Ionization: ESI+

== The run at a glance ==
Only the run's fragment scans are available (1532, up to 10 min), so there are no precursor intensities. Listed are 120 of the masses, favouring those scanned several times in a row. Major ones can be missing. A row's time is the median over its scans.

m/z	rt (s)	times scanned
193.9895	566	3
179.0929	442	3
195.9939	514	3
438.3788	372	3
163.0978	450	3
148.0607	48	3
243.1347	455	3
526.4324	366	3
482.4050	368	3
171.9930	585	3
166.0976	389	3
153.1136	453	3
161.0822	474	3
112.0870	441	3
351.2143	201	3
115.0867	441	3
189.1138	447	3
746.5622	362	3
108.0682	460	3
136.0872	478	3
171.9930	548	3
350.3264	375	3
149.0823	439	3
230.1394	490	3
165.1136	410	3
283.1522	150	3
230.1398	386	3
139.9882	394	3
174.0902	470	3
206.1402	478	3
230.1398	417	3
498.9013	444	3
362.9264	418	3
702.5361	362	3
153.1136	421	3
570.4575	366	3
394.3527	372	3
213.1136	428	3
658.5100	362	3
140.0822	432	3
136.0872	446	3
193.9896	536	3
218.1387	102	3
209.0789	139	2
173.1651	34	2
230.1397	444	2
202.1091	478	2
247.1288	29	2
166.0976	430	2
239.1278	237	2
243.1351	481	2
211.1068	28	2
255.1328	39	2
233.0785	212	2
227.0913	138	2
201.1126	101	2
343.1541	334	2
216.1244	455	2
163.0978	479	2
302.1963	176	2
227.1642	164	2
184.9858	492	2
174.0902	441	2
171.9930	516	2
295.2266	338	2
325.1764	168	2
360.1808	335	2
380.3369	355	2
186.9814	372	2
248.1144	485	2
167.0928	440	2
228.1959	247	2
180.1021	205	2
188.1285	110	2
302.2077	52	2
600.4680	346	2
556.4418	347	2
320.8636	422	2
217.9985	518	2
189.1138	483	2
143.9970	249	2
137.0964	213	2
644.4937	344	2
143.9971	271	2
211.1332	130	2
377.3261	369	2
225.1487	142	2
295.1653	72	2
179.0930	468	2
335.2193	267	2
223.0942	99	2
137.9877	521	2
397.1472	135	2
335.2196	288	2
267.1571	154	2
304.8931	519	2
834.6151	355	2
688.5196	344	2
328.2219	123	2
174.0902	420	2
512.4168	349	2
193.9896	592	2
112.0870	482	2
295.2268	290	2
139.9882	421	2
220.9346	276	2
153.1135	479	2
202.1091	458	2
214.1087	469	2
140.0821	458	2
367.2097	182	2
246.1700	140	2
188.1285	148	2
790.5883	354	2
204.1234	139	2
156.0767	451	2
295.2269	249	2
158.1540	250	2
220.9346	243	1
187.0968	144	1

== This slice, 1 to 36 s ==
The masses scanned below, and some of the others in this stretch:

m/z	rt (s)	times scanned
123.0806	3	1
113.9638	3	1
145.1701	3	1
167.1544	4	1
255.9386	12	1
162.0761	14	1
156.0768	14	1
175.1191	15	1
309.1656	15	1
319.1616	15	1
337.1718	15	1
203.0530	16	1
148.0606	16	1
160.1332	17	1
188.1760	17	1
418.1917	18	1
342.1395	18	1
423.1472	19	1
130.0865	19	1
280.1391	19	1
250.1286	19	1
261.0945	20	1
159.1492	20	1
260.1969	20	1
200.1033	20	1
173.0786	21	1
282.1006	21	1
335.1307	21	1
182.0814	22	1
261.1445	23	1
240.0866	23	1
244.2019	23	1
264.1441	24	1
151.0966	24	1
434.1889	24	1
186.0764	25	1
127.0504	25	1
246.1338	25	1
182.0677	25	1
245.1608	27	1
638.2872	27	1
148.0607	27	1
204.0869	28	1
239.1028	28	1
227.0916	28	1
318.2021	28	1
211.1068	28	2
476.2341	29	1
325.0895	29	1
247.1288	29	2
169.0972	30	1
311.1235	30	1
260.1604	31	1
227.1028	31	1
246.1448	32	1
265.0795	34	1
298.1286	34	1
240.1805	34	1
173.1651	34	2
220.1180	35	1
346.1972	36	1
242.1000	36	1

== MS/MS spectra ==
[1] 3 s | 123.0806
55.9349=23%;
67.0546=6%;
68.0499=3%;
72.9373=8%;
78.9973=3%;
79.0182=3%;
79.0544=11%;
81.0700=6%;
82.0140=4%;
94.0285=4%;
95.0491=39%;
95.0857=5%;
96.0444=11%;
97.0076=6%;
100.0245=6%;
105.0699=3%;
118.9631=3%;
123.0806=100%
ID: C8H11O+; most likely C8H10O as [M+H]+. No structure assigned.
Peak formulas, by exact mass:
- m/z 67.0546 C5H7+ loss of C3H4O
- m/z 79.0182 C5H3O+ loss of C3H8
- m/z 79.0544 C6H7+ loss of C2H4O
- m/z 81.0700 C6H9+ loss of C2H2O
- m/z 95.0491 C6H7O+ loss of C2H4
- m/z 95.0857 C7H11+ loss of CO
- m/z 105.0699 C8H9+ loss of H2O
- m/z 123.0806 C8H11O+ (precursor)
Structure candidates for C8H10O [M+H]+, most likely first:
- 4-Ethylphenol, CCc1ccc(O)cc1 12%
- 2-Ethylphenol, CCc1ccccc1O 7%
- 3-Ethylphenol, CCc1cccc(O)c1 6%
- 2-Phenylethanol, OCCc1ccccc1 3%
- 1-Phenylethanol, CC(O)c1ccccc1 3%
- other 69%

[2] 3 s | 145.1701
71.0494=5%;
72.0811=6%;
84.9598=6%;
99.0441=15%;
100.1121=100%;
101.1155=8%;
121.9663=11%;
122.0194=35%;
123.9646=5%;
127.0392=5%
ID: C8H21N2+; most likely C8H20N2 as [M+H]+. No structure assigned. Class: Organonitrogen compounds.
Peak formulas, by exact mass:
- m/z 72.0811 C4H10N+ loss of C4H11N
- m/z 100.1121 C6H14N+ loss of C2H7N

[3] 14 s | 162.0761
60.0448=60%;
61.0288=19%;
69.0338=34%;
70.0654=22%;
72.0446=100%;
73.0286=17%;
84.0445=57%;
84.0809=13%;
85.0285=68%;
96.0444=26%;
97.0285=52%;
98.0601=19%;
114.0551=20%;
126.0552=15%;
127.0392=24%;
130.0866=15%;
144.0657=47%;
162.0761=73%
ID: Ion formula C6H12NO4+; adduct and structure open. Class: Organooxygen compounds.
Peak formulas, by exact mass:
- m/z 60.0448 C2H6NO+ loss of C4H6O3
- m/z 61.0288 C2H5O2+ loss of C4H7NO2
- m/z 69.0338 C4H5O+ loss of C2H7NO3
- m/z 70.0654 C4H8N+ loss of C2H4O4
- m/z 72.0446 C3H6NO+ loss of C3H6O3
- m/z 73.0286 C3H5O2+ loss of C3H7NO2
- m/z 84.0445 C4H6NO+ loss of C2H6O3
- m/z 84.0809 C5H10N+ loss of CH2O4
- m/z 85.0285 C4H5O2+ loss of C2H7NO2
- m/z 96.0444 C5H6NO+
- m/z 97.0285 C5H5O2+
- m/z 98.0601 C5H8NO+ loss of CH2O2 + H2O
- m/z 114.0551 C5H8NO2+ loss of CH4O2
- m/z 126.0552 C6H8NO2+ loss of 2 H2O
- m/z 127.0392 C6H7O3+ loss of H2O + NH3
- m/z 144.0657 C6H10NO3+ loss of H2O
- m/z 162.0761 C6H12NO4+ (precursor)

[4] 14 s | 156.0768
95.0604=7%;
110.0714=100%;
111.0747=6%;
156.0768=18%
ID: Ion formula C6H10N3O2+; adduct and structure open. Class: Carboxylic acids and derivatives.
Peak formulas, by exact mass:
- m/z 95.0604 C5H7N2+ loss of CH3NO2
- m/z 110.0714 C5H8N3+ loss of CH2O2
- m/z 156.0768 C6H10N3O2+ (precursor)

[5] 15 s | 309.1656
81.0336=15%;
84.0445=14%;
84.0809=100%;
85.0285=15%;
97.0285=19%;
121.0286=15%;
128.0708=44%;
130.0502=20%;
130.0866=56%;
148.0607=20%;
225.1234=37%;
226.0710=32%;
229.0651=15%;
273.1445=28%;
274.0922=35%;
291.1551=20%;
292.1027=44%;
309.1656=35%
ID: C12H25N2O7+; most likely C12H24N2O7 as [M+H]+. No structure assigned.
Peak formulas, by exact mass:
- m/z 81.0336 C5H5O+
- m/z 84.0445 C4H6NO+
- m/z 84.0809 C5H10N+
- m/z 85.0285 C4H5O2+
- m/z 97.0285 C5H5O2+
- m/z 121.0286 C7H5O2+
- m/z 128.0708 C6H10NO2+ loss of C6H15NO5
- m/z 130.0502 C5H8NO3+ loss of C7H17NO4
- m/z 130.0866 C6H12NO2+ loss of C6H13NO5
- m/z 148.0607 C5H10NO4+ loss of C7H15NO3
- m/z 225.1234 C11H17N2O3+
- m/z 273.1445 C12H21N2O5+ loss of 2 H2O
- m/z 291.1551 C12H23N2O6+ loss of H2O
- m/z 309.1656 C12H25N2O7+ (precursor)
Structure candidates for C12H24N2O7 [M+H]+, most likely first:
- fructosyl-lysine, NC(CCCCNCC(=O)C(O)C(O)C(O)CO)C(=O)O 36%
- NC(CCCCNCC1(O)OCC(O)C(O)C1O)C(=O)O 8%
- NCCCCC(NCC(=O)C(O)C(O)C(O)CO)C(=O)O 5%
- e-Fructoselysine, NC(CCCCNCC1(O)OC(CO)C(O)C1O)C(=O)O 5%
- NCCCCC(NCC1(O)OC(CO)C(O)C1O)C(=O)O 4%
- other 42%

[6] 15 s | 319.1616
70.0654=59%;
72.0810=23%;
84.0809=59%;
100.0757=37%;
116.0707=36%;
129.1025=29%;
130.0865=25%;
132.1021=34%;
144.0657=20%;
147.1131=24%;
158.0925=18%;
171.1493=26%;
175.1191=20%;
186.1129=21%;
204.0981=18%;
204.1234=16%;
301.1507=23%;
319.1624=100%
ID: C12H23N4O6+; most likely C12H22N4O6 as [M+H]+. No structure assigned.
Peak formulas, by exact mass:
- m/z 70.0654 C4H8N+
- m/z 72.0810 C4H10N+
- m/z 84.0809 C5H10N+
- m/z 100.0757 C5H10NO+
- m/z 116.0707 C5H10NO2+
- m/z 129.1025 C6H13N2O+ loss of C6H10N2O5
- m/z 130.0865 C6H12NO2+ loss of C6H11N3O4
- m/z 132.1021 C6H14NO2+ loss of C6H9N3O4
- m/z 144.0657 C6H10NO3+ loss of C6H13N3O3
- m/z 147.1131 C6H15N2O2+ loss of C6H8N2O4
- m/z 158.0925 C6H12N3O2+ loss of C6H11NO4
- m/z 171.1493 C9H19N2O+ loss of C3H4N2O5
- m/z 175.1191 C6H15N4O2+ loss of C6H8O4
- m/z 186.1129 C9H16NO3+ loss of C3H7N3O3
- m/z 204.0981 C7H14N3O4+ loss of C5H9NO2
- m/z 204.1234 C9H18NO4+ loss of C3H5N3O2
- m/z 301.1507 C12H21N4O5+ loss of H2O
- m/z 319.1624 C12H23N4O6+ (precursor)
Structure candidates for C12H22N4O6 [M+H]+, most likely first:
- N=C(NCCCC(N)C(=O)O)NC(CCCC(=O)O)C(=O)O 10%
- N=C(N)NCCCC(NC(CCCC(=O)O)C(=O)O)C(=O)O 4%
- other 86%

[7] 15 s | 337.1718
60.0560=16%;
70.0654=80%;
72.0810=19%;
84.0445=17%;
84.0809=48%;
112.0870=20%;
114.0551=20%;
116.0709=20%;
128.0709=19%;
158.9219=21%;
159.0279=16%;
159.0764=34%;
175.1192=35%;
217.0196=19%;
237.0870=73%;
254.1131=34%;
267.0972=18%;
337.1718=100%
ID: C12H25N4O7+; most likely C12H24N4O7 as [M+H]+. No structure assigned.
Peak formulas, by exact mass:
- m/z 70.0654 C4H8N+
- m/z 72.0810 C4H10N+
- m/z 84.0445 C4H6NO+
- m/z 84.0809 C5H10N+
- m/z 112.0870 C5H10N3+
- m/z 114.0551 C5H8NO2+
- m/z 116.0709 C5H10NO2+
- m/z 128.0709 C6H10NO2+
- m/z 159.0279 C4H5N3O4+•
- m/z 159.0764 C6H11N2O3+ loss of C6H14N2O4
- m/z 175.1192 C6H15N4O2+ loss of C6H10O5
- m/z 237.0870 C11H13N2O4+
- m/z 254.1131 C11H16N3O4+
- m/z 337.1718 C12H25N4O7+ (precursor)

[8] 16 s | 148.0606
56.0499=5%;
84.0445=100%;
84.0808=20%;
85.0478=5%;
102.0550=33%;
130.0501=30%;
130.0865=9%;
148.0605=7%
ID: Level 2: glutamic acid | C5H9NO4 | [M+H]+ | NC(CCC(=O)O)C(=O)O Isomers are not excluded. (Organic acids and derivatives / Carboxylic acids and derivatives).
Peak formulas, by exact mass:
- m/z 56.0499 C3H6N+ loss of C2H4O4
- m/z 84.0445 C4H6NO+ loss of CH2O2 + H2O
- m/z 102.0550 C4H8NO2+ loss of CH2O2
- m/z 130.0501 C5H8NO3+ loss of H2O
- m/z 148.0605 C5H10NO4+ (precursor)

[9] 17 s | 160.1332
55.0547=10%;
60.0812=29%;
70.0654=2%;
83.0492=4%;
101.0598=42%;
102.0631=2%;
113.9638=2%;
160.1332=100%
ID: Ion formula C8H18NO2+; adduct and structure open.
Peak formulas, by exact mass:
- m/z 55.0547 C4H7+ loss of C4H11NO2
- m/z 60.0812 C3H10N+ loss of C5H8O2
- m/z 70.0654 C4H8N+ loss of C4H10O2
- m/z 83.0492 C5H7O+
- m/z 101.0598 C5H9O2+ loss of C3H9N
- m/z 160.1332 C8H18NO2+ (precursor)

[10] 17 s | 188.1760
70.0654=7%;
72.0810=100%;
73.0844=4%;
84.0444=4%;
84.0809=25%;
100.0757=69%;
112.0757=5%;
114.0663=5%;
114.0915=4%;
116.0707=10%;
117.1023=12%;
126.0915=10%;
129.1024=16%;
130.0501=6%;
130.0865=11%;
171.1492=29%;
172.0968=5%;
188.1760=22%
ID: N1-Acetylspermidine, C9H21N3O, [M+H]+, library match (level 2). SMILES C(CCNCCCCN)NC(C)=O. Belongs to Carboximidic acids and derivatives.
Peak formulas, by exact mass:
- m/z 70.0654 C4H8N+ loss of C5H14N2O
- m/z 72.0810 C4H10N+ from *CCCCN
- m/z 84.0444 C4H6NO+
- m/z 84.0809 C5H10N+ loss of C4H12N2O
- m/z 100.0757 C5H10NO+ from *CCCNC(C)=O
- m/z 114.0915 C6H12NO+ loss of C3H10N2
- m/z 117.1023 C5H13N2O+ from *NCCCNC(C)=O
- m/z 129.1024 C6H13N2O+ from *CNCCCNC(C)=O
- m/z 171.1492 C9H19N2O+ loss of NH3
- m/z 188.1760 C9H22N3O+ (precursor)

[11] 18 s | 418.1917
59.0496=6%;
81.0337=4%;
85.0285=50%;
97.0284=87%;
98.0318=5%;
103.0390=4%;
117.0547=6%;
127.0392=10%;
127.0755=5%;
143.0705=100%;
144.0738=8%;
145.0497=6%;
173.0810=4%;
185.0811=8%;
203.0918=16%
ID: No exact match. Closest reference: Palatinose, OCC1OC(OCC2OC(O)(CO)C(O)C2O)C(O)C(O)C1O ([M+NH4]+ 360.1500), shifted by +58.0419 (+C3H6O). 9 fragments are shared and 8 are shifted. Formula C15H28O12, [M+NH4]+. The formula is firmer than the structure.
Peak formulas, by exact mass:
- m/z 81.0337 C5H5O+
- m/z 85.0285 C4H5O2+
- m/z 97.0284 C5H5O2+
- m/z 103.0390 C4H7O3+
- m/z 127.0392 C6H7O3+
- m/z 127.0755 C7H11O2+
- m/z 143.0705 C7H11O3+
- m/z 145.0497 C6H9O4+
- m/z 173.0810 C8H13O4+
- m/z 185.0811 C9H13O4+
- m/z 203.0918 C9H15O5+

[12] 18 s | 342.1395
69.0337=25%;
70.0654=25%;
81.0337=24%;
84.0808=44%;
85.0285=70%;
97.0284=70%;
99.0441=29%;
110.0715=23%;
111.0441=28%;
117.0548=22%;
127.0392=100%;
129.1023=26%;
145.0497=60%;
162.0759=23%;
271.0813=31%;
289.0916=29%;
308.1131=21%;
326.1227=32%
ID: Ion formula C12H24NO10+; adduct and structure open.
Peak formulas, by exact mass:
- m/z 69.0337 C4H5O+
- m/z 81.0337 C5H5O+
- m/z 85.0285 C4H5O2+
- m/z 97.0284 C5H5O2+
- m/z 99.0441 C5H7O2+
- m/z 111.0441 C6H7O2+
- m/z 117.0548 C5H9O3+
- m/z 127.0392 C6H7O3+
- m/z 145.0497 C6H9O4+ loss of C6H15NO6
- m/z 162.0759 C6H12NO4+ loss of C6H12O6
- m/z 271.0813 C12H15O7+
- m/z 289.0916 C12H17O8+ loss of 2 H2O + NH3

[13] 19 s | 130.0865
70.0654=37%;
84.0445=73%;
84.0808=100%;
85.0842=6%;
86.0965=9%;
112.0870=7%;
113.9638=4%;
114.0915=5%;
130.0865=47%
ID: Ion formula C6H12NO2+; adduct and structure open. Class: Carboxylic acids and derivatives.
Peak formulas, by exact mass:
- m/z 70.0654 C4H8N+ loss of C2H4O2
- m/z 84.0445 C4H6NO+ loss of C2H6O
- m/z 84.0808 C5H10N+ loss of CH2O2
- m/z 86.0965 C5H12N+ loss of CO2
- m/z 130.0865 C6H12NO2+ (precursor)

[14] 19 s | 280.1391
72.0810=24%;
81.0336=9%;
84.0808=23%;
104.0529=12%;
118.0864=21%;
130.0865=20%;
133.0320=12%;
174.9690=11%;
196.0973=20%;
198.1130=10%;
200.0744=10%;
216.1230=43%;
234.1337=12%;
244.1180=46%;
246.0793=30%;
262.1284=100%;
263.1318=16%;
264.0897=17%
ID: C11H22NO7+; most likely C11H21NO7 as [M+H]+. No structure assigned. Class: Carboxylic acids and derivatives.
Peak formulas, by exact mass:
- m/z 72.0810 C4H10N+
- m/z 81.0336 C5H5O+
- m/z 84.0808 C5H10N+ loss of C6H12O7
- m/z 118.0864 C5H12NO2+ loss of C6H10O5
- m/z 130.0865 C6H12NO2+ loss of C5H10O5
- m/z 196.0973 C10H14NO3+
- m/z 198.1130 C10H16NO3+
- m/z 216.1230 C10H18NO4+ loss of CH2O2 + H2O
- m/z 234.1337 C10H20NO5+ loss of CH2O2
- m/z 244.1180 C11H18NO5+ loss of 2 H2O
- m/z 262.1284 C11H20NO6+ loss of H2O
Structure candidates for C11H21NO7 [M+H]+, most likely first:
- N-(1-Deoxy-1-fructosyl)valine, CC(C)C(NCC1(O)OC(CO)C(O)C1O)C(=O)O 15%
- CC(C)C(NCC(=O)C(O)C(O)C(O)CO)C(=O)O 8%
- N-(1-deoxy-fructopyranos-1-yl)-valine betaine, CC(C)C(NCC1(O)OCC(O)C(O)C1O)C(=O)O 7%
- other 70%

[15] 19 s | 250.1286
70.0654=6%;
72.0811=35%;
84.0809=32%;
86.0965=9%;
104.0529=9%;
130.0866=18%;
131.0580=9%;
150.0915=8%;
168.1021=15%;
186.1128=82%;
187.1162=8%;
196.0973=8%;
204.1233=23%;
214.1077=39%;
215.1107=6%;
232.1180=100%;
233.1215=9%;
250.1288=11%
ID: C10H20NO6+; most likely C10H19NO6 as [M+H]+. No structure assigned. Class: Carboxylic acids and derivatives.
Peak formulas, by exact mass:
- m/z 70.0654 C4H8N+ loss of C6H12O6
- m/z 72.0811 C4H10N+ loss of C6H10O6
- m/z 84.0809 C5H10N+ loss of C5H10O6
- m/z 86.0965 C5H12N+ loss of C5H8O6
- m/z 130.0866 C6H12NO2+ loss of C4H8O4
- m/z 150.0915 C9H12NO+
- m/z 168.1021 C9H14NO2+
- m/z 186.1128 C9H16NO3+ loss of CH2O2 + H2O
- m/z 196.0973 C10H14NO3+ loss of 3 H2O
- m/z 204.1233 C9H18NO4+ loss of CH2O2
- m/z 214.1077 C10H16NO4+ loss of 2 H2O
- m/z 232.1180 C10H18NO5+ loss of H2O
- m/z 250.1288 C10H20NO6+ (precursor)
Structure candidates for C10H19NO6 [M+H]+, most likely first:
- CC(C)C(NCC1(O)OCC(O)C1O)C(=O)O (in silico) 14%
- CC(C)C(NCC(=O)C(O)C(O)CO)C(=O)O 13%
- O=C(O)CCCCNCC1(O)OCC(O)C1O 4%
- other 69%

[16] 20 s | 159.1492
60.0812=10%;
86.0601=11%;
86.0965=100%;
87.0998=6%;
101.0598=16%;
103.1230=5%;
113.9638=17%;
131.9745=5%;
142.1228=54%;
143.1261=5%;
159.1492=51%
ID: Putatively C3:0 Cadaverine (C8H18N2O, [M+H]+): CCC(=O)NCCCCCN A positional isomer or stereoisomer could give the same spectrum.
Peak formulas, by exact mass:
- m/z 60.0812 C3H10N+ loss of C5H9NO
- m/z 86.0601 C4H8NO+ from *CNC(=O)CC
- m/z 86.0965 C5H12N+ from *CCCCCN
- m/z 103.1230 C5H15N2+ from *NCCCCCN
- m/z 142.1228 C8H16NO+ loss of NH3
- m/z 159.1492 C8H19N2O+ (precursor)

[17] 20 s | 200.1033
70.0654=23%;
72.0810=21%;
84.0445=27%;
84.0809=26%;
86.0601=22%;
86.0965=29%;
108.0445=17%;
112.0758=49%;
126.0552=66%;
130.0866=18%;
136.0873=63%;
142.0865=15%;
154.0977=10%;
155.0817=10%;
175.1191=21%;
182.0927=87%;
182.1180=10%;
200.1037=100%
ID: Ion formula probably C8H14N3O3+.
Peak formulas, by exact mass:
- m/z 70.0654 C4H8N+ loss of C4H6N2O3
- m/z 72.0810 C4H10N+ loss of C4H4N2O3
- m/z 84.0445 C4H6NO+ loss of C4H8N2O2
- m/z 84.0809 C5H10N+ loss of C3H4N2O3
- m/z 86.0601 C4H8NO+ loss of C4H6N2O2
- m/z 86.0965 C5H12N+ loss of C3H2N2O3
- m/z 108.0445 C6H6NO+ loss of C2H8N2O2
- m/z 112.0758 C6H10NO+ loss of C2H4N2O2
- m/z 126.0552 C6H8NO2+ loss of C2H6N2O
- m/z 130.0866 C6H12NO2+ loss of C2H2N2O
- m/z 136.0873 C7H10N3+ loss of CH2O2 + H2O
- m/z 142.0865 C7H12NO2+ loss of CH2N2O
- m/z 154.0977 C7H12N3O+ loss of CH2O2
- m/z 155.0817 C7H11N2O2+ loss of CH3NO
- m/z 182.0927 C8H12N3O2+ loss of H2O
- m/z 200.1037 C8H14N3O3+ (precursor)
Structure candidates for C8H13N3O3 [M+H]+, most likely first:
- 2-(2-hydroxyethylamino)-3-(1H-imidazol-5-yl)propanoic acid, O=C(O)C(Cc1cnc[nH]1)NCCO 11%
- 4-(2-imino-3-methyl-5-oxoimidazolidin-1-yl)butanoic acid, CN1CC(=O)N(CCCC(=O)O)C1=N 8%
- other 81%

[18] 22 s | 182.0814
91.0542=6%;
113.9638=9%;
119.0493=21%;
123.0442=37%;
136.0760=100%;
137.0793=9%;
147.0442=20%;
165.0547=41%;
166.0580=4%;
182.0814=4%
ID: C9H11NO3, seen as [M+H]+. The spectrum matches Tyrosine, Oc1ccc(CC(N)C(=O)O)cc1 (MSI level 2). A positional isomer or stereoisomer could give the same spectrum. Class: Carboxylic acids and derivatives.
Peak formulas, by exact mass:
- m/z 91.0542 C7H7+ loss of C2H5NO3
- m/z 119.0493 C8H7O+ loss of CH5NO2
- m/z 123.0442 C7H7O2+ loss of C2H5NO
- m/z 136.0760 C8H10NO+ loss of CH2O2
- m/z 147.0442 C9H7O2+ loss of H2O + NH3
- m/z 165.0547 C9H9O3+ loss of NH3
- m/z 182.0814 C9H12NO3+ (precursor)

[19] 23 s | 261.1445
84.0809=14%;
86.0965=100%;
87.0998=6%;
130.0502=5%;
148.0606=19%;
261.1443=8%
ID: Leu-Glu, C11H20N2O5, [M+H]+, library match (level 2). SMILES CC(C)CC(N)C(=O)NC(CCC(=O)O)C(=O)O Regioisomers cannot be ruled out by MS2. Compound class: Organic acids and derivatives / Carboxylic acids and derivatives.
Peak formulas, by exact mass:
- m/z 84.0809 C5H10N+ loss of C6H11NO5
- m/z 86.0965 C5H12N+ loss of C6H9NO5
- m/z 130.0502 C5H8NO3+ loss of C6H13NO2
- m/z 148.0606 C5H10NO4+ loss of C6H11NO
- m/z 261.1443 C11H21N2O5+ (precursor)

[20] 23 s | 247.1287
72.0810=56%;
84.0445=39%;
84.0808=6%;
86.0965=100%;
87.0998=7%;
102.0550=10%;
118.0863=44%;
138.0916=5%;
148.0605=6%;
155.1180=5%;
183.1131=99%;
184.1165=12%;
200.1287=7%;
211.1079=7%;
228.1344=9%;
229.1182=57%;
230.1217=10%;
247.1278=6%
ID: C10H19N2O5+; most likely C10H18N2O5 as [M+H]+. No structure assigned. Class: Carboxylic acids and derivatives.
Peak formulas, by exact mass:
- m/z 72.0810 C4H10N+ loss of C6H9NO5
- m/z 84.0445 C4H6NO+ loss of C6H13NO4
- m/z 84.0808 C5H10N+ loss of C5H9NO5
- m/z 86.0965 C5H12N+ loss of C5H7NO5
- m/z 102.0550 C4H8NO2+ loss of C6H11NO3
- m/z 118.0863 C5H12NO2+ loss of C5H7NO3
- m/z 138.0916 C8H12NO+ loss of C2H7NO4
- m/z 148.0605 C5H10NO4+ loss of C5H9NO
- m/z 155.1180 C8H15N2O+ loss of C2H4O4
- m/z 183.1131 C9H15N2O2+ loss of CH2O2 + H2O
- m/z 211.1079 C10H15N2O3+ loss of 2 H2O
- m/z 229.1182 C10H17N2O4+ loss of H2O
- m/z 247.1278 C10H19N2O5+ (precursor)
Structure candidates for C10H18N2O5 [M+H]+, most likely first:
- H-glu-val-oh, CC(C)C(NC(=O)C(N)CCC(=O)O)C(=O)O 49%
- gamma-glutamylvaline, CC(C)C(NC(=O)CCC(N)C(=O)O)C(=O)O 9%
- other 42%

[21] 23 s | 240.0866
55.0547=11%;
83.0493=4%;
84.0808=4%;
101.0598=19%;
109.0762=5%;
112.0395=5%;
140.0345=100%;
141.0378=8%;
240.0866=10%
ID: C11H14NO5+; most likely C11H13NO5 as [M+H]+. No structure assigned. Class: Pyridines and derivatives.
Peak formulas, by exact mass:
- m/z 55.0547 C4H7+ loss of C7H7NO5
- m/z 83.0493 C5H7O+ loss of C6H7NO4
- m/z 84.0808 C5H10N+ loss of C6H4O5
- m/z 101.0598 C5H9O2+ loss of C6H5NO3
- m/z 112.0395 C5H6NO2+ loss of C6H8O3
- m/z 140.0345 C6H6NO3+ loss of C5H8O2
- m/z 240.0866 C11H14NO5+ (precursor)

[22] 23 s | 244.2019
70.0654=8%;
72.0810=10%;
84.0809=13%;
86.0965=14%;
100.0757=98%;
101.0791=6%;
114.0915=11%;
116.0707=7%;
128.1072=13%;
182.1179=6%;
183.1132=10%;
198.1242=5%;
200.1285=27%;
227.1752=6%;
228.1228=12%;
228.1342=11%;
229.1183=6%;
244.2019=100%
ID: C12H26N3O2+; most likely C12H25N3O2 as [M+H]+. No structure assigned. Class: Carboxylic acids and derivatives.
Peak formulas, by exact mass:
- m/z 70.0654 C4H8N+ loss of C8H18N2O2
- m/z 72.0810 C4H10N+ loss of C8H16N2O2
- m/z 84.0809 C5H10N+ loss of C7H16N2O2
- m/z 86.0965 C5H12N+ loss of C7H14N2O2
- m/z 100.0757 C5H10NO+ loss of C7H16N2O
- m/z 114.0915 C6H12NO+ loss of C6H14N2O
- m/z 116.0707 C5H10NO2+ loss of C7H16N2
- m/z 128.1072 C7H14NO+ loss of C5H12N2O
- m/z 227.1752 C12H23N2O2+ loss of NH3
- m/z 244.2019 C12H26N3O2+ (precursor)
Structure candidates for C12H25N3O2 [M+H]+, most likely first:
- CCC(=O)NCCCCNCCCNC(C)=O (in silico) 17%
- CCC(=O)NCCCNCCCCNC(C)=O (in silico) 4%
- other 79%

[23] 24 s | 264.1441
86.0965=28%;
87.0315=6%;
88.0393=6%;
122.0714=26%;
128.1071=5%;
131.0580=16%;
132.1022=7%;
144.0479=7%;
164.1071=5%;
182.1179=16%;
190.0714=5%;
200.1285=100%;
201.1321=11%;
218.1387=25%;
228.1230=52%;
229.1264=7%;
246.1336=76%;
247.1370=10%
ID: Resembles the [M+H]+ spectrum of a known compound (CC(C)(C)C(N)C(=O)OCC(=O)C(O)C(O)C(O)CO, m/z 294.1547); the precursor differs by -CH2O. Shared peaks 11, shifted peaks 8. That gives C11H21NO6 ([M+H]+). The formula is firmer than the structure.
Peak formulas, by exact mass:
- m/z 86.0965 C5H12N+ loss of C6H10O6
- m/z 128.1071 C7H14NO+ loss of C4H8O5
- m/z 132.1022 C6H14NO2+ loss of C5H8O4
- m/z 164.1071 C10H14NO+
- m/z 182.1179 C10H16NO2+
- m/z 200.1285 C10H18NO3+ loss of CH2O2 + H2O
- m/z 218.1387 C10H20NO4+ loss of CH2O2
- m/z 228.1230 C11H18NO4+ loss of 2 H2O
- m/z 246.1336 C11H20NO5+ loss of H2O

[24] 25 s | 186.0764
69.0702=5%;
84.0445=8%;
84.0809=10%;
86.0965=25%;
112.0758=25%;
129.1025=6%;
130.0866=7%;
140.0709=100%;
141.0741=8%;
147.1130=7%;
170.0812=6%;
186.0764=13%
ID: Ion formula C8H12NO4+; adduct and structure open.
Peak formulas, by exact mass:
- m/z 69.0702 C5H9+ loss of C3H3NO4
- m/z 84.0445 C4H6NO+ loss of C4H6O3
- m/z 84.0809 C5H10N+ loss of C3H2O4
- m/z 86.0965 C5H12N+ loss of C3O4
- m/z 112.0758 C6H10NO+ loss of C2H2O3
- m/z 130.0866 C6H12NO2+ loss of C2O2
- m/z 140.0709 C7H10NO2+ loss of CH2O2
- m/z 186.0764 C8H12NO4+ (precursor)
Structure candidates for C8H11NO4 [M+H]+, most likely first:
- 1-(2-oxopropanoyl)pyrrolidine-2-carboxylic acid, CC(=O)C(=O)N1CCCC1C(=O)O 23%
- other 77%

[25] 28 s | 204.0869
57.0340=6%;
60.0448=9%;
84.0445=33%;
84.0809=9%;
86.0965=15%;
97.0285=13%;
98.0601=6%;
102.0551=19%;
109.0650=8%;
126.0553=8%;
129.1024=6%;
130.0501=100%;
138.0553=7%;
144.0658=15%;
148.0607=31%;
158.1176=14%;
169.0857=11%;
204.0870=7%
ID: Tentatively 2-(propanoylamino)pentanedioic acid, CCC(=O)NC(CCC(=O)O)C(=O)O or a related isomer (C8H13NO5, [M+H]+). Class: Carboxylic acids and derivatives.
Peak formulas, by exact mass:
- m/z 57.0340 C3H5O+ loss of C5H9NO4
- m/z 60.0448 C2H6NO+ loss of C6H8O4
- m/z 84.0445 C4H6NO+ loss of C4H8O4
- m/z 84.0809 C5H10N+ loss of C3H4O5
- m/z 86.0965 C5H12N+ loss of C3H2O5
- m/z 97.0285 C5H5O2+ loss of C3H9NO3
- m/z 98.0601 C5H8NO+ loss of C3H6O4
- m/z 102.0551 C4H8NO2+ loss of C4H6O3
- m/z 109.0650 C7H9O+ loss of CH5NO4
- m/z 126.0553 C6H8NO2+ loss of C2H6O3
- m/z 130.0501 C5H8NO3+ loss of C3H6O2
- m/z 138.0553 C7H8NO2+
- m/z 144.0658 C6H10NO3+ loss of C2H4O2
- m/z 148.0607 C5H10NO4+ loss of C3H4O
- m/z 204.0870 C8H14NO5+ (precursor)
Structure candidates for C8H13NO5 [M+H]+, most likely first:
- 2-(propanoylamino)pentanedioic acid, CCC(=O)NC(CCC(=O)O)C(=O)O 41%
- other 59%

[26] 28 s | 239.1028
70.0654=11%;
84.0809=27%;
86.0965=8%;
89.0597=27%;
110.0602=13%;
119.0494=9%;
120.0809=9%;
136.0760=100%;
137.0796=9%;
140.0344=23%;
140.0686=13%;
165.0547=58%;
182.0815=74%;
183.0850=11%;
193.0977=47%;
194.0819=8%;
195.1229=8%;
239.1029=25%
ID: Formula C11H14N2O4, ion [M+H]+. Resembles Gly-Tyr (NCC(=O)NC(Cc1ccc(O)cc1)C(=O)O) but not peak for peak; possibly an isomer. Compound class: Organic acids and derivatives / Carboxylic acids and derivatives.
Peak formulas, by exact mass:
- m/z 70.0654 C4H8N+ loss of C7H7NO4
- m/z 84.0809 C5H10N+ loss of C6H5NO4
- m/z 86.0965 C5H12N+ loss of C6H3NO4
- m/z 119.0494 C8H7O+ loss of C3H8N2O3
- m/z 120.0809 C8H10N+ loss of C3H5NO4
- m/z 136.0760 C8H10NO+ loss of C3H5NO3
- m/z 140.0344 C6H6NO3+ loss of C5H9NO
- m/z 165.0547 C9H9O3+ loss of C2H6N2O
- m/z 182.0815 C9H12NO3+ loss of C2H3NO
- m/z 193.0977 C10H13N2O2+ loss of CH2O2
- m/z 194.0819 C10H12NO3+ loss of CH3NO
- m/z 239.1029 C11H15N2O4+ (precursor)

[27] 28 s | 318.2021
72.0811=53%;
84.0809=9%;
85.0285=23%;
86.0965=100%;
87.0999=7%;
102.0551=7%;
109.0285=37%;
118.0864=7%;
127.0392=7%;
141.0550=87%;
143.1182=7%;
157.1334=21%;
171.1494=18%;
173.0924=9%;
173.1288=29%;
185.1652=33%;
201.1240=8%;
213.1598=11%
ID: C14H28N3O5+; most likely C14H27N3O5 as [M+H]+. No structure assigned. Class: Polypeptides.
Peak formulas, by exact mass:
- m/z 72.0811 C4H10N+
- m/z 84.0809 C5H10N+
- m/z 85.0285 C4H5O2+
- m/z 86.0965 C5H12N+
- m/z 102.0551 C4H8NO2+
- m/z 109.0285 C6H5O2+
- m/z 118.0864 C5H12NO2+
- m/z 127.0392 C6H7O3+ loss of C8H21N3O2
- m/z 141.0550 C7H9O3+ loss of C7H19N3O2
- m/z 143.1182 C7H15N2O+ loss of C7H13NO4
- m/z 157.1334 C8H17N2O+ loss of C6H11NO4
- m/z 171.1494 C9H19N2O+ loss of C5H9NO4
- m/z 173.0924 C7H13N2O3+ loss of C7H15NO2
- m/z 173.1288 C8H17N2O2+ loss of C6H11NO3
- m/z 185.1652 C10H21N2O+ loss of C4H7NO4
- m/z 201.1240 C9H17N2O3+ loss of C5H11NO2
- m/z 213.1598 C11H21N2O2+ loss of C3H7NO3

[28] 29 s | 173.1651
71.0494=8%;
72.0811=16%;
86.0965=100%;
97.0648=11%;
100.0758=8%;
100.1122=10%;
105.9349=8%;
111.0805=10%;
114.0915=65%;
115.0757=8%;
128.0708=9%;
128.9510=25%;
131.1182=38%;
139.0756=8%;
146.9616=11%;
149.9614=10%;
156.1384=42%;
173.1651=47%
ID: C9H21N2O+; most likely C9H20N2O as [M+H]+. No structure assigned. Class: Carboximidic acids and derivatives.
Peak formulas, by exact mass:
- m/z 71.0494 C4H7O+ loss of C5H14N2
- m/z 72.0811 C4H10N+ loss of C5H11NO
- m/z 86.0965 C5H12N+ loss of C4H9NO
- m/z 100.0758 C5H10NO+ loss of C4H11N
- m/z 100.1122 C6H14N+ loss of C3H7NO
- m/z 114.0915 C6H12NO+ loss of C3H9N
- m/z 131.1182 C6H15N2O+ loss of C3H6
- m/z 156.1384 C9H18NO+ loss of NH3
- m/z 173.1651 C9H21N2O+ (precursor)

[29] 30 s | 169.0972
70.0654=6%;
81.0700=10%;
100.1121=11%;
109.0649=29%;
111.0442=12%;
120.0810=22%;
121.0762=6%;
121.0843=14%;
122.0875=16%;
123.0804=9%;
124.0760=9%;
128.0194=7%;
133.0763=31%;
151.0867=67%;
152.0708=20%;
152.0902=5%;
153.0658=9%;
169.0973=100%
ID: C8H13N2O2+; most likely C8H12N2O2 as [M+H]+. No structure assigned.
Peak formulas, by exact mass:
- m/z 70.0654 C4H8N+ loss of C4H5NO2
- m/z 81.0700 C6H9+ loss of C2H4N2O2
- m/z 109.0649 C7H9O+ loss of CH4N2O
- m/z 111.0442 C6H7O2+ loss of C2H6N2
- m/z 121.0762 C7H9N2+ loss of CH4O2
- m/z 124.0760 C7H10NO+ loss of CH3NO
- m/z 133.0763 C8H9N2+ loss of 2 H2O
- m/z 151.0867 C8H11N2O+ loss of H2O
- m/z 152.0708 C8H10NO2+ loss of NH3
- m/z 153.0658 C7H9N2O2+ loss of CH4
- m/z 169.0973 C8H13N2O2+ (precursor)
Structure candidates for C8H12N2O2 [M+H]+, most likely first:
- 2-[5-(2-hydroxyethyl)pyrazin-2-yl]ethanol, OCCc1cnc(CCO)cn1 30%
- 2-[3-(2-hydroxyethyl)pyrazin-2-yl]ethanol, OCCc1nccnc1CCO 11%
- other 59%

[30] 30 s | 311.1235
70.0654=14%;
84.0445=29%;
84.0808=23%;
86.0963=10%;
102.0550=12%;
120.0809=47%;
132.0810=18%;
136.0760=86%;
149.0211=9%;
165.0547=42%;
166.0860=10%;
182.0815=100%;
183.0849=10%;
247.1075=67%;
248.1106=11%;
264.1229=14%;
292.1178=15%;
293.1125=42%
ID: Level 3: C14H18N2O6 | [M+H]+ | alpha-Glutamyl-Tyrosine or isomer | NC(CCC(=O)O)C(=O)NC(Cc1ccc(O)cc1)C(=O)O. Belongs to Organic acids and derivatives / Carboxylic acids and derivatives.
Peak formulas, by exact mass:
- m/z 84.0445 C4H6NO+
- m/z 84.0808 C5H10N+
- m/z 86.0963 C5H12N+
- m/z 102.0550 C4H8NO2+
- m/z 120.0809 C8H10N+ loss of C6H9NO6
- m/z 136.0760 C8H10NO+ loss of C6H9NO5
- m/z 165.0547 C9H9O3+ loss of C5H10N2O3
- m/z 166.0860 C9H12NO2+ loss of C5H7NO4
- m/z 182.0815 C9H12NO3+ loss of C5H7NO3
- m/z 247.1075 C13H15N2O3+ loss of CH2O2 + H2O
- m/z 293.1125 C14H17N2O5+ loss of H2O

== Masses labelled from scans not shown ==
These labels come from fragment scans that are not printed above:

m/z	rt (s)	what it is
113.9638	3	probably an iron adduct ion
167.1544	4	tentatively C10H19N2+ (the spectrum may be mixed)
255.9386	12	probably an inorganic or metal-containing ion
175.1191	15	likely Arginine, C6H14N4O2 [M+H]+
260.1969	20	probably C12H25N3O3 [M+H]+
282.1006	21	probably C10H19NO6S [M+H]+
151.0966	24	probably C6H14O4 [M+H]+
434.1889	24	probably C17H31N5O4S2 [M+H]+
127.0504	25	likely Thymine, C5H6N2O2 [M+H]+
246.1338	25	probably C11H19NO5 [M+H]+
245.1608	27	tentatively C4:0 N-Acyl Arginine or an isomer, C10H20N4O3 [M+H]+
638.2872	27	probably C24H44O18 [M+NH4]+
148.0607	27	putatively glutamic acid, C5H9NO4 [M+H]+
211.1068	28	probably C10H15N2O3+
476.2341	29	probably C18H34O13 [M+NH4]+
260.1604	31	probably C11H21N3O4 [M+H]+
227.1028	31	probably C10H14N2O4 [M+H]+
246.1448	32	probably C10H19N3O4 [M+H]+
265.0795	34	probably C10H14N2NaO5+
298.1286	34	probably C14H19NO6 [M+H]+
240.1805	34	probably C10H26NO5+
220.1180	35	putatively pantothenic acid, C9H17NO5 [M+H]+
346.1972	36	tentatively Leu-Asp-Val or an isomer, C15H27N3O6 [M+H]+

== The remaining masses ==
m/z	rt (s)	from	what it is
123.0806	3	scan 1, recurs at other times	probably C8H10O [M+H]+ (perhaps background, or a peak's tail)
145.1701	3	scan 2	probably C8H20N2 [M+H]+
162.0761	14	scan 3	C6H12NO4+
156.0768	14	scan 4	C6H10N3O2+
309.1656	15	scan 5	probably C12H24N2O7 [M+H]+
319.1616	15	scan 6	probably C12H22N4O6 [M+H]+
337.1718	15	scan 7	probably C12H24N4O7 [M+H]+
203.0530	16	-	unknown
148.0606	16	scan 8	putatively glutamic acid, C5H9NO4 [M+H]+
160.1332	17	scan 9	C8H18NO2+
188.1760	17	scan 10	putatively N1-Acetylspermidine, C9H21N3O [M+H]+
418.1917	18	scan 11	probably C15H28O12 [M+NH4]+
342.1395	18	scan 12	C12H24NO10+
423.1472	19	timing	probably [M+Na]+ of the molecule that gives 418.1917 (C15H28O12)
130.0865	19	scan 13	C6H12NO2+
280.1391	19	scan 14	probably C11H21NO7 [M+H]+
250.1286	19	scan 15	probably C10H19NO6 [M+H]+
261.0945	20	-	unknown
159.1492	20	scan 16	putatively C3:0 Cadaverine, C8H18N2O [M+H]+
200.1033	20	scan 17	tentatively C8H14N3O3+
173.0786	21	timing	probably [M+Na]+ of the molecule that gives 151.0966 (C6H14O4)
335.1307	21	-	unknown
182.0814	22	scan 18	putatively Tyrosine, C9H11NO3 [M+H]+
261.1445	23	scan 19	putatively Leu-Glu or an isomer, C11H20N2O5 [M+H]+
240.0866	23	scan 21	probably C11H13NO5 [M+H]+
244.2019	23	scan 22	probably C12H25N3O2 [M+H]+
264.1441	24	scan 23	probably C11H21NO6 [M+H]+
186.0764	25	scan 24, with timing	probably [M+H-H2O]+ of the molecule that gives 204.0869 (tentatively 2-(propanoylamino)pentanedioic acid or an isomer)
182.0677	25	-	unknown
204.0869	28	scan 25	tentatively 2-(propanoylamino)pentanedioic acid or an isomer, C8H13NO5 [M+H]+
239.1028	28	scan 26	tentatively Gly-Tyr or an isomer, C11H14N2O4 [M+H]+
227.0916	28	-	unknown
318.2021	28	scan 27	probably C14H27N3O5 [M+H]+
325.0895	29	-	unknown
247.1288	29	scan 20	probably C10H18N2O5 [M+H]+
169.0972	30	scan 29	probably C8H12N2O2 [M+H]+
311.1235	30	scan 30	tentatively alpha-Glutamyl-Tyrosine or an isomer, C14H18N2O6 [M+H]+
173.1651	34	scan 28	probably C9H20N2O [M+H]+
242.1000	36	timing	probably [M+Na]+ of the molecule that gives 220.1180 (putatively pantothenic acid)

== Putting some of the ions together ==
- At 18 s, 2 masses probably come from one molecule, C15H28O12: 418.1917 [M+NH4]+ and 423.1472 [M+Na]+.
- At 24 s, 2 masses probably come from one molecule, C6H14O4: 151.0966 [M+H]+ and 173.0786 [M+Na]+.
- At 28 s, 2 masses probably come from one molecule, tentatively 2-(propanoylamino)pentanedioic acid or an isomer (C8H13NO5): 204.0869 [M+H]+ and 186.0764 [M+H-H2O]+.
- At 35 s, 2 masses probably come from one molecule, putatively pantothenic acid (C9H17NO5): 220.1180 [M+H]+ and 242.1000 [M+Na]+.